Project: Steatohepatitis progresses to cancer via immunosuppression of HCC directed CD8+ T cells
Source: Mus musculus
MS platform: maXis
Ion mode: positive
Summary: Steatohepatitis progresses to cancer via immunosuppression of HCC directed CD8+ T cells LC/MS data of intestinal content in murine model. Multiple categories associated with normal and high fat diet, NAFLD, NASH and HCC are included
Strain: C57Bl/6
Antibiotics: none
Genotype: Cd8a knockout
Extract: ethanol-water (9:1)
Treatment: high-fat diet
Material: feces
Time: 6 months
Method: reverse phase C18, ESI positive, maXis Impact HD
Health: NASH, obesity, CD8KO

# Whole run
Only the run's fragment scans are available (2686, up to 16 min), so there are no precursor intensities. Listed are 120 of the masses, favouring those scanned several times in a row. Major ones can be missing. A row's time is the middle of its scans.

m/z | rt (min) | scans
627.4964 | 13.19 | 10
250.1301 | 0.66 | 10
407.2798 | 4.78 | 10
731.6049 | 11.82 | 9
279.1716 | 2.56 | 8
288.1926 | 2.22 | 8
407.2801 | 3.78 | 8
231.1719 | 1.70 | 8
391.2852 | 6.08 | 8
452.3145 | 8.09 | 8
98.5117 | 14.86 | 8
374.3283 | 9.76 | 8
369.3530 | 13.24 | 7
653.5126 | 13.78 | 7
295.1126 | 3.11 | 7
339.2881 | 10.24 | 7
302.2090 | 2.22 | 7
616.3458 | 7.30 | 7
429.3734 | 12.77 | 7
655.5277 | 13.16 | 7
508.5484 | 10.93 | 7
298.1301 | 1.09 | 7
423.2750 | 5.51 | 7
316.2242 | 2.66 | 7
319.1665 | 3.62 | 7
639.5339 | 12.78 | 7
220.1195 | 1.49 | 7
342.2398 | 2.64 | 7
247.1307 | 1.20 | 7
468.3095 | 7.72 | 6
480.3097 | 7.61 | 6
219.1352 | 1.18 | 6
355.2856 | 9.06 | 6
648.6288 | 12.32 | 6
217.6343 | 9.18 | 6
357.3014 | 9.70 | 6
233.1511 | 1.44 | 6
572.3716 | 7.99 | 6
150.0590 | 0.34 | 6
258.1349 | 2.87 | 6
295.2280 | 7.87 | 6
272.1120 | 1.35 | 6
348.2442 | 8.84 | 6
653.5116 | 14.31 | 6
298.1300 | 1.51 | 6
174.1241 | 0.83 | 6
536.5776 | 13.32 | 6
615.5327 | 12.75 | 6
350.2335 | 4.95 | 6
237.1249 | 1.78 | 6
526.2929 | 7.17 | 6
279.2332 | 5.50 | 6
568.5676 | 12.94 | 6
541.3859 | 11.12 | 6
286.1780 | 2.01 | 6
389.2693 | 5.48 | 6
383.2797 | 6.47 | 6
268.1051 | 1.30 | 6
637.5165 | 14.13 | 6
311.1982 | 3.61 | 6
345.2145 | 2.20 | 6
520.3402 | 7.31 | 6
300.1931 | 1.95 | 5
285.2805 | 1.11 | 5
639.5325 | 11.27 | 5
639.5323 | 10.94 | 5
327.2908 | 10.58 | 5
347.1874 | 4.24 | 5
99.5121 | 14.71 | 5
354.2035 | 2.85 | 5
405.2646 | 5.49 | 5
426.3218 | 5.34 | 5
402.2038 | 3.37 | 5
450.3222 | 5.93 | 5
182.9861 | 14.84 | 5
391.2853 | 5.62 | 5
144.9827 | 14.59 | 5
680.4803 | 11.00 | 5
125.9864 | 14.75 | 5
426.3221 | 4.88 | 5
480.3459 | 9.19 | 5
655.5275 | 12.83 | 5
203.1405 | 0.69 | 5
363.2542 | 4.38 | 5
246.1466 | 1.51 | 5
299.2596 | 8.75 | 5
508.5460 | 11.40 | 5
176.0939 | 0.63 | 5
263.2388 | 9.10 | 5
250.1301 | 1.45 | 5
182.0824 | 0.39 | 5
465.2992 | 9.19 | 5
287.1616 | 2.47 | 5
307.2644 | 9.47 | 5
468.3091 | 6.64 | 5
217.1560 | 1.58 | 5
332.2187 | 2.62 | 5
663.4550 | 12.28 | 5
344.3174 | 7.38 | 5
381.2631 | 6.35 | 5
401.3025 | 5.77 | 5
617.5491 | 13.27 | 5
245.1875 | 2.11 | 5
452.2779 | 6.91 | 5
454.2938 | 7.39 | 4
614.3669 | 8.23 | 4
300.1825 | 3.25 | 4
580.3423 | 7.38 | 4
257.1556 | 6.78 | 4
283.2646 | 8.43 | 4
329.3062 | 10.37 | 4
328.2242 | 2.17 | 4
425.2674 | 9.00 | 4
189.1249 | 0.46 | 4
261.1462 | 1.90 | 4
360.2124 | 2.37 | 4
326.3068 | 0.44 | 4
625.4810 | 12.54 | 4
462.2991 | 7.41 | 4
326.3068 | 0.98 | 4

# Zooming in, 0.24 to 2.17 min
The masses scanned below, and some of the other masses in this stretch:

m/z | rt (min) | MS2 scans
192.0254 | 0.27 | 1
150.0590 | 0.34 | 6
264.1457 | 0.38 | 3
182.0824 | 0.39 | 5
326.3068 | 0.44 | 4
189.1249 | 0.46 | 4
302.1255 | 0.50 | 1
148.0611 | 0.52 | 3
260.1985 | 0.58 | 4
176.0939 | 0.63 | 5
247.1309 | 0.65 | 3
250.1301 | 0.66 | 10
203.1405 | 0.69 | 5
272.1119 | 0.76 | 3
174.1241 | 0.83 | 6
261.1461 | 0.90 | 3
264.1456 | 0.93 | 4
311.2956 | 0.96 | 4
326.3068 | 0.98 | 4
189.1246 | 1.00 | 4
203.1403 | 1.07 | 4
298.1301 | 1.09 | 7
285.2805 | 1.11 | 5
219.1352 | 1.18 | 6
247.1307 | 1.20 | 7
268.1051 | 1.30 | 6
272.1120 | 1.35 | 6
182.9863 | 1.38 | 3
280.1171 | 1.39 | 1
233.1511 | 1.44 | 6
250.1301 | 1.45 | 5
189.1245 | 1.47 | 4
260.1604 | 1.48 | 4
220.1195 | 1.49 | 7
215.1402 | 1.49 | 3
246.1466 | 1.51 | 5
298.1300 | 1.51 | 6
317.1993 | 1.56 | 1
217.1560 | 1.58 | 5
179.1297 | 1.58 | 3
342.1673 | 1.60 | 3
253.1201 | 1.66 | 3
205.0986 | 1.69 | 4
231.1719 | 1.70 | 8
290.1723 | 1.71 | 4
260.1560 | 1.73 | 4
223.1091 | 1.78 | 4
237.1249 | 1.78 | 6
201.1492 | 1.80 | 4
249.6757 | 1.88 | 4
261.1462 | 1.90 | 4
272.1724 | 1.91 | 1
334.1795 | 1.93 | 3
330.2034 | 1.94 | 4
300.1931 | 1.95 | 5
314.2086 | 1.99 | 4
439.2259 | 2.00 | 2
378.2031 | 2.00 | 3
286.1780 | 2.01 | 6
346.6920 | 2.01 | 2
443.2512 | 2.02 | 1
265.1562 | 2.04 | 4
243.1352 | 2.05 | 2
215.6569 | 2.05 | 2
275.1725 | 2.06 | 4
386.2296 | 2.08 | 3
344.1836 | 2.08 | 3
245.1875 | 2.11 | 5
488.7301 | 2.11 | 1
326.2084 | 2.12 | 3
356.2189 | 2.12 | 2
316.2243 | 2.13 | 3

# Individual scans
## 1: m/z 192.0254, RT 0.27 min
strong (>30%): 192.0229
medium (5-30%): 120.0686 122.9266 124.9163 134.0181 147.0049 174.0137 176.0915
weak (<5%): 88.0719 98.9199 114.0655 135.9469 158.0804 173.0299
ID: Precursor loses CH3NO to 147.0049. Formula: undetermined. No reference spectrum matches.

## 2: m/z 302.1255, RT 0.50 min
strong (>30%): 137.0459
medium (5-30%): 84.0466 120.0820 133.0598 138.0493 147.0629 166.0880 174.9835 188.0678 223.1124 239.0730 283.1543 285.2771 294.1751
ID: Ion formula probably C14H16N5O3+.
Structure candidates for C14H15N5O3 [M+H]+, most likely first: 0.15 CCOc1ccccc1NC(=O)C1CC(=O)n2ncnc2N1 | 0.85 something else

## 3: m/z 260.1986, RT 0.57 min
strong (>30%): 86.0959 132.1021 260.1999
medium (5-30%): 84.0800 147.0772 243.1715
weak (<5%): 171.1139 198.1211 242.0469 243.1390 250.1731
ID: C12H26N3O3+; most likely C12H25N3O3 as [M+H]+. No structure assigned. Class: Carboxylic acids and derivatives.

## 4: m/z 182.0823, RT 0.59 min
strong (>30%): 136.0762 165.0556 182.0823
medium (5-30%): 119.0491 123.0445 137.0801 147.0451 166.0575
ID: Losses: H3N (ammonia) to 165.0556, CH2O2 (formic acid (or H2O + CO)) to 136.0762. Characteristic ions: 136.0762 tyrosine immonium. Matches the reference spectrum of Tyrosine. Formula C9H11NO3, ion [M+H]+, structure NC(Cc1ccc(O)cc1)C(=O)O.

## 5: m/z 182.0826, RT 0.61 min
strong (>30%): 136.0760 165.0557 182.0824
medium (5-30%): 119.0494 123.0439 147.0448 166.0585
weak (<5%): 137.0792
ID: Level 2: Tyrosine | C9H11NO3 | [M+H]+ | NC(Cc1ccc(O)cc1)C(=O)O

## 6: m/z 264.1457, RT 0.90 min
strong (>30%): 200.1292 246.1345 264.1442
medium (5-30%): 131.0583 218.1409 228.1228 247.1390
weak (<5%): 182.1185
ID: Fragments: 246.1345 C11H20NO5+, 228.1228 C11H18NO4+, 200.1292 C10H18NO3+. C11H22NO6+; most likely C11H21NO6 as [M+H]+. No structure assigned.
Structure candidates for C11H21NO6 [M+H]+, most likely first: 0.19 CC(C)CC(NCC(=O)C(O)C(O)CO)C(=O)O | 0.11 CC(C)CC(NCC1(O)OCC(O)C1O)C(=O)O (in silico) | 0.04 CCC(C)C(NCC(=O)C(O)C(O)CO)C(=O)O | 0.66 something else

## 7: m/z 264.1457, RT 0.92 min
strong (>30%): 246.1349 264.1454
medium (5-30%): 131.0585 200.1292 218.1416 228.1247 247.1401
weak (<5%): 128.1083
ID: C11H22NO6+; most likely C11H21NO6 as [M+H]+. No structure assigned.
Structure candidates for C11H21NO6 [M+H]+, most likely first: 0.19 CC(C)CC(NCC(=O)C(O)C(O)CO)C(=O)O | 0.11 CC(C)CC(NCC1(O)OCC(O)C1O)C(=O)O (in silico) | 0.04 CCC(C)C(NCC(=O)C(O)C(O)CO)C(=O)O | 0.66 something else

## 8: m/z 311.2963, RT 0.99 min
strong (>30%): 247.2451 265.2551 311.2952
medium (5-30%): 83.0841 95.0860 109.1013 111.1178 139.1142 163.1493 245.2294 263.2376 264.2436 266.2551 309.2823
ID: Assigned ions: 265.2551 C18H33O+, 263.2376 C18H31O+, 95.0860 C7H11+. Lipid FA 18:1 ethyl ester (C20H38O2, [M+H]+); chains and positions are not fixed.

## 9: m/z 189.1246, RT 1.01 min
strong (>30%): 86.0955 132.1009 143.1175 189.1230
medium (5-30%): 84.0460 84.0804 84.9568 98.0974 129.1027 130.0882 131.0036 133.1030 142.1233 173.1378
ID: C8H17N2O3+; most likely C8H16N2O3 as [M+H]+. No structure assigned.
Structure candidates for C8H16N2O3 [M+H]+, most likely first: 0.08 Gly-Ile, CCC(C)C(NC(=O)CN)C(=O)O | 0.06 Gly-Leu, CC(C)CC(NC(=O)CN)C(=O)O | 0.86 something else

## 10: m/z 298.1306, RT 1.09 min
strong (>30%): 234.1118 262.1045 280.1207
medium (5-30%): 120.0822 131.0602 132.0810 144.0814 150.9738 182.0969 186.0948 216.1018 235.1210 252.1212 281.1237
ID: Assigned product ions: 280.1207 C14H18NO5+, 234.1118 C13H16NO3+, 216.1018 C13H14NO2+, 144.0814 C10H10N+, 132.0810 C9H10N+, 120.0822 C8H10N+. C14H20NO6+; most likely C14H19NO6 as [M+H]+. No structure assigned.
Structure candidates for C14H19NO6 [M+H]+, most likely first: 0.24 O=C(O)C(Cc1ccccc1)NCC1(O)OCC(O)C1O | 0.19 O=C(O)C(Cc1ccccc1)NCC(=O)C(O)C(O)CO | 0.57 something else

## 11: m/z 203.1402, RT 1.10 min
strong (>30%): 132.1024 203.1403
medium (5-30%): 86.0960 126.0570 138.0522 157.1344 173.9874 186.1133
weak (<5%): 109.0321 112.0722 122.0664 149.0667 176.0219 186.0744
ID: C9H19N2O3+; most likely C9H18N2O3 as [M+H]+. No structure assigned.
Structure candidates for C9H18N2O3 [M+H]+, most likely first: 0.40 Ala-Ile, CCC(C)C(NC(=O)C(C)N)C(=O)O | 0.16 Ala-Leu, CC(C)CC(NC(=O)C(C)N)C(=O)O | 0.07 H-Beta-Ala-Leu-OH, CC(C)CC(NC(=O)CCN)C(=O)O | 0.37 something else

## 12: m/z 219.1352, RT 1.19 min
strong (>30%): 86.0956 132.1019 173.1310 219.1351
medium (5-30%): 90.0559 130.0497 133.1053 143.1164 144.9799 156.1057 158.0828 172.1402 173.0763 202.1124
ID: C9H19N2O4+; most likely C9H18N2O4 as [M+H]+. No structure assigned.
Structure candidates for C9H18N2O4 [M+H]+, most likely first: 0.20 Serylleucine, CC(C)CC(NC(=O)C(N)CO)C(=O)O | 0.07 CC(C)CC(NC(=O)C(O)CN)C(=O)O | 0.73 something else

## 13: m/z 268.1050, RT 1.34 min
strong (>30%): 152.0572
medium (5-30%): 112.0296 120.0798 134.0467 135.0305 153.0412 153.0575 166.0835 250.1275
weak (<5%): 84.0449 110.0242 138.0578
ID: C10H14N5O4+; most likely C10H13N5O4 as [M+H]+. No structure assigned.
Structure candidates for C10H13N5O4 [M+H]+, most likely first: 0.24 2'-Deoxyguanosine, N=c1nc(O)c2ncn(C3CC(O)C(CO)O3)c2[nH]1 | 0.11 Nc1nc(=O)c2ncn(C3OC(CO)CC3O)c2[nH]1 | 0.03 Oxetanocin G, N=c1nc(O)c2ncn(C3OC(CO)C3CO)c2[nH]1 | 0.03 2-amino-9-(4,5-dihydroxyoxan-2-yl)-1H-purin-6-one, Nc1nc2c(ncn2C2CC(O)C(O)CO2)c(=O)[nH]1 | 0.59 something else

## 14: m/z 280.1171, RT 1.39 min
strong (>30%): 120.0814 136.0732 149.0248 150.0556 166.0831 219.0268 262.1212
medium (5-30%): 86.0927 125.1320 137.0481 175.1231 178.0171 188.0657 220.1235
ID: Ion formula probably C14H18NO5+. This scan alone may not settle the call.

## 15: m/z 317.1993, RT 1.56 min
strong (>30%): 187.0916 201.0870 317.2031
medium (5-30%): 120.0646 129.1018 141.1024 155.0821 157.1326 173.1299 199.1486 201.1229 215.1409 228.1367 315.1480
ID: Formula: undetermined. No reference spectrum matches.

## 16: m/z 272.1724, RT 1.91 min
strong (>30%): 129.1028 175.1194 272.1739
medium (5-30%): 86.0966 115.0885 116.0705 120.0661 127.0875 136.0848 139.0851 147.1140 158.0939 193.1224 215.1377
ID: C11H22N5O3+; most likely C11H21N5O3 as [M+H]+. No structure assigned. This scan alone may not settle the call.

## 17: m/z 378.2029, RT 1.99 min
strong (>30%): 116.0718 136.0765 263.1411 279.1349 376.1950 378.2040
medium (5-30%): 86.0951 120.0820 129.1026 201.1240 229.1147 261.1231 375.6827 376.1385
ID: C19H28N3O5+; most likely C19H27N3O5 as [M+H]+. No structure assigned. This scan alone may not settle the call.
Structure candidates for C19H27N3O5 [M+H]+, most likely first: 0.12 Val-Tyr-Pro, CC(C)C(N)C(=O)NC(Cc1ccc(O)cc1)C(=O)N1CCCC1C(=O)O | 0.04 Tyr-Val-Pro, CC(C)C(NC(=O)C(N)Cc1ccc(O)cc1)C(=O)N1CCCC1C(=O)O | 0.84 something else

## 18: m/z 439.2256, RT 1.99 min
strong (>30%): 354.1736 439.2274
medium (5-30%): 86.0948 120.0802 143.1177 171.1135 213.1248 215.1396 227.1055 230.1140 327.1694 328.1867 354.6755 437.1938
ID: Formula: undetermined. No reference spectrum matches.

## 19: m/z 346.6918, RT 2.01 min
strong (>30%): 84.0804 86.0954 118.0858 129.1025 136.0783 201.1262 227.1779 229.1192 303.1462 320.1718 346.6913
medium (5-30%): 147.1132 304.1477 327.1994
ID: By mass alone: 118.0858 C5H12NO2+, 86.0954 C5H12N+, 84.0804 C5H10N+. Formula: undetermined. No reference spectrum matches.

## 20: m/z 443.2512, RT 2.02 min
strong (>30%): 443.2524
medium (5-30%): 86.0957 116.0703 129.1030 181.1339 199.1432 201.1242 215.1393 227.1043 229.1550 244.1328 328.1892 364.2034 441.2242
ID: C20H35N4O7+; most likely C20H34N4O7 as [M+H]+. No structure assigned. This scan alone may not settle the call.

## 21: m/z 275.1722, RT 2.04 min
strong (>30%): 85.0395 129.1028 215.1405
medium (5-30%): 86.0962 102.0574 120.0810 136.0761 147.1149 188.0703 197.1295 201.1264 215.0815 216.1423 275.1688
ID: By mass alone: 120.0810 C8H10N+, 86.0962 C5H12N+, 85.0395 C3H5N2O+. Formula: undetermined. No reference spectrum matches.

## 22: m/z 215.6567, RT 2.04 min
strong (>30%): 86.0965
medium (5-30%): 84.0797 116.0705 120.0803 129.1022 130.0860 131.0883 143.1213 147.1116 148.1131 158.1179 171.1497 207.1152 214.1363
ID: Formula: undetermined. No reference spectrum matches.

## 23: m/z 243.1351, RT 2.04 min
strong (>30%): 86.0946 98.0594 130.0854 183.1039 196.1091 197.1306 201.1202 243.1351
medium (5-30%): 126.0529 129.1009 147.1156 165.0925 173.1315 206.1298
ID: Precursor loses CH2O2 to 197.1306. Ion formula probably C11H19N2O4+.

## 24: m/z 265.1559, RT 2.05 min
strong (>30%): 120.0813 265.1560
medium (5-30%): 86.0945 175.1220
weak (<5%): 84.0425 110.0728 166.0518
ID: [M+H]+ of C14H20N2O3; probably Phenylalanylvaline, CC(C)C(NC(=O)C(N)Cc1ccccc1)C(=O)O or a near isomer. Class: Carboxylic acids and derivatives.

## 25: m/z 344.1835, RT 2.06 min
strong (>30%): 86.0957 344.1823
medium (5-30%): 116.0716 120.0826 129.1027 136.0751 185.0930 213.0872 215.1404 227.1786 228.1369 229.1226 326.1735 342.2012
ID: Precursor loses H2O to 326.1735, C5H7NO3 to 215.1404. Ion formula probably C15H26N3O6+. This scan alone may not settle the call.

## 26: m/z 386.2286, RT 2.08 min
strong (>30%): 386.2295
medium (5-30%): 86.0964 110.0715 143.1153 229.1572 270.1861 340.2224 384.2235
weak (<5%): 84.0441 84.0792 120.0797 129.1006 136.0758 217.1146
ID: Precursor loses CH2O2 to 340.2224. Ion formula probably C18H32N3O6+. This scan alone may not settle the call.

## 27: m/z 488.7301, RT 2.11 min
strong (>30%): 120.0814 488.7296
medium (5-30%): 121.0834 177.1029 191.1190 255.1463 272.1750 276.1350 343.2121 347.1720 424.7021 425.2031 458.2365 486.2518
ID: By mass alone: 120.0814 C8H10N+. Formula: undetermined. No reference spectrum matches.

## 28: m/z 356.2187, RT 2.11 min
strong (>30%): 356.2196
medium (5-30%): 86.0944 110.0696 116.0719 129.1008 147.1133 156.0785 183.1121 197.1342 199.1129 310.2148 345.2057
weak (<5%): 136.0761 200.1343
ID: Precursor loses CH2O2 to 310.2148. Ion formula probably C17H30N3O5+. This scan alone may not settle the call.

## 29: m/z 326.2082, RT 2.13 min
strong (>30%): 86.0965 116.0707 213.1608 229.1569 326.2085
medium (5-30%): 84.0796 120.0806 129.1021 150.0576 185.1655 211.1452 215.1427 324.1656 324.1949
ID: Ion formula probably C16H28N3O4+.

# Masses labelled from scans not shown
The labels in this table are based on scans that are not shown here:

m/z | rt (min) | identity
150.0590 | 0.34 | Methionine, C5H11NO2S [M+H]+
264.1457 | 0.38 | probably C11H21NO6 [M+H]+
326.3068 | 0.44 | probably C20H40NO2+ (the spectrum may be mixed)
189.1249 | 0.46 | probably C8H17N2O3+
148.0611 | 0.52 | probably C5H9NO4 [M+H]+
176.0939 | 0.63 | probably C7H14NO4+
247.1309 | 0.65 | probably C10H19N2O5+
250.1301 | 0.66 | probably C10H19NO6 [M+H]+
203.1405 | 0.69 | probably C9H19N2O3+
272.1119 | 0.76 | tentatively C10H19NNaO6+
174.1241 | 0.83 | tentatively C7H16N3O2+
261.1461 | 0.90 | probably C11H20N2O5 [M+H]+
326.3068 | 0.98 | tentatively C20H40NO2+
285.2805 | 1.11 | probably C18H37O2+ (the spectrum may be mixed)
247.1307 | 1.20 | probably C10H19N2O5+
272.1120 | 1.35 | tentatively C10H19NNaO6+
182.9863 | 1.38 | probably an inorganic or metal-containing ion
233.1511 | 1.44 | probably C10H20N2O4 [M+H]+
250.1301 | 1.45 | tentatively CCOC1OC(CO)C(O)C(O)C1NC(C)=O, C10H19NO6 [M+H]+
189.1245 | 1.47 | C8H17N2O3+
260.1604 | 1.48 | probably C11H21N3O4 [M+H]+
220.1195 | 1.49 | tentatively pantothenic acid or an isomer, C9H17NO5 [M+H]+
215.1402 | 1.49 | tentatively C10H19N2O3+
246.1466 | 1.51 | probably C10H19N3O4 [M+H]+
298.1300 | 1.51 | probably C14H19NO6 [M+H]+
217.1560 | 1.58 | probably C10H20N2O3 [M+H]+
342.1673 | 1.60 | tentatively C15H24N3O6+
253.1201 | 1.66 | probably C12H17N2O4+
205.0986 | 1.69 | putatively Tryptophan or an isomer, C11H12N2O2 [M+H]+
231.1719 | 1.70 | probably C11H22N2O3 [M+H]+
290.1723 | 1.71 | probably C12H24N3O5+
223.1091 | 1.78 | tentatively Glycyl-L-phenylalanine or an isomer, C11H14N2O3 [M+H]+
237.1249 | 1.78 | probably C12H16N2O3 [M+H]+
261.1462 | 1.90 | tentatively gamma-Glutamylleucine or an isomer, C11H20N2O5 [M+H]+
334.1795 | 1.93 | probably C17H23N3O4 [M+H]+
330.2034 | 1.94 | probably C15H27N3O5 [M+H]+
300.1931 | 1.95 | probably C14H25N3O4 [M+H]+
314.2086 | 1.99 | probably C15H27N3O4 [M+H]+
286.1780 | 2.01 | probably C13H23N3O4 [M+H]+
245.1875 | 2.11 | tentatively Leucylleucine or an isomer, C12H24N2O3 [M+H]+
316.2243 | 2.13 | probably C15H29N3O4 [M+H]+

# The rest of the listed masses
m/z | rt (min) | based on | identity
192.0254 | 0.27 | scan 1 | unassigned
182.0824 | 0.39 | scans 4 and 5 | putatively Tyrosine, C9H11NO3 [M+H]+
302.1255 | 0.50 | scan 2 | tentatively C14H16N5O3+
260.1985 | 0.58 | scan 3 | probably C12H25N3O3 [M+H]+
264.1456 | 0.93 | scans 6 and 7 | probably C11H21NO6 [M+H]+
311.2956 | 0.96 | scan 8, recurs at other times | FA 18:1 ethyl ester, C20H38O2 [M+H]+ (perhaps background, or a peak's tail)
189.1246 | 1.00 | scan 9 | probably C8H16N2O3 [M+H]+
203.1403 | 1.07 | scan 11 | probably C9H18N2O3 [M+H]+
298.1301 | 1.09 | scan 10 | probably C14H19NO6 [M+H]+
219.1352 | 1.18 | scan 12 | probably C9H18N2O4 [M+H]+
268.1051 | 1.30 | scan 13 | probably C10H13N5O4 [M+H]+
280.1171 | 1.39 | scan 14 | tentatively C14H18NO5+
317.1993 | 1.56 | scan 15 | unassigned
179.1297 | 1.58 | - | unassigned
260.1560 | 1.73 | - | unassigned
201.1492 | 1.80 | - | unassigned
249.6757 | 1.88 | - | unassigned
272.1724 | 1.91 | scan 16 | probably C11H21N5O3 [M+H]+
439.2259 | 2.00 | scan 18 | unassigned
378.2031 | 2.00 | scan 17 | probably C19H27N3O5 [M+H]+
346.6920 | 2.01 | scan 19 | unassigned
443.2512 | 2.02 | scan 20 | probably C20H34N4O7 [M+H]+
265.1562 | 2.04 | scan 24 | likely Phenylalanylvaline or an isomer, C14H20N2O3 [M+H]+
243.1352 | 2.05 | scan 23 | tentatively C11H19N2O4+
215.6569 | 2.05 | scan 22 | unassigned
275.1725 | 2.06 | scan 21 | unassigned
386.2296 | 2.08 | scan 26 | tentatively C18H32N3O6+
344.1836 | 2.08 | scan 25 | tentatively C15H26N3O6+
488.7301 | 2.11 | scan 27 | unassigned
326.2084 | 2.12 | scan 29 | tentatively C16H28N3O4+
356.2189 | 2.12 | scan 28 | tentatively C17H30N3O5+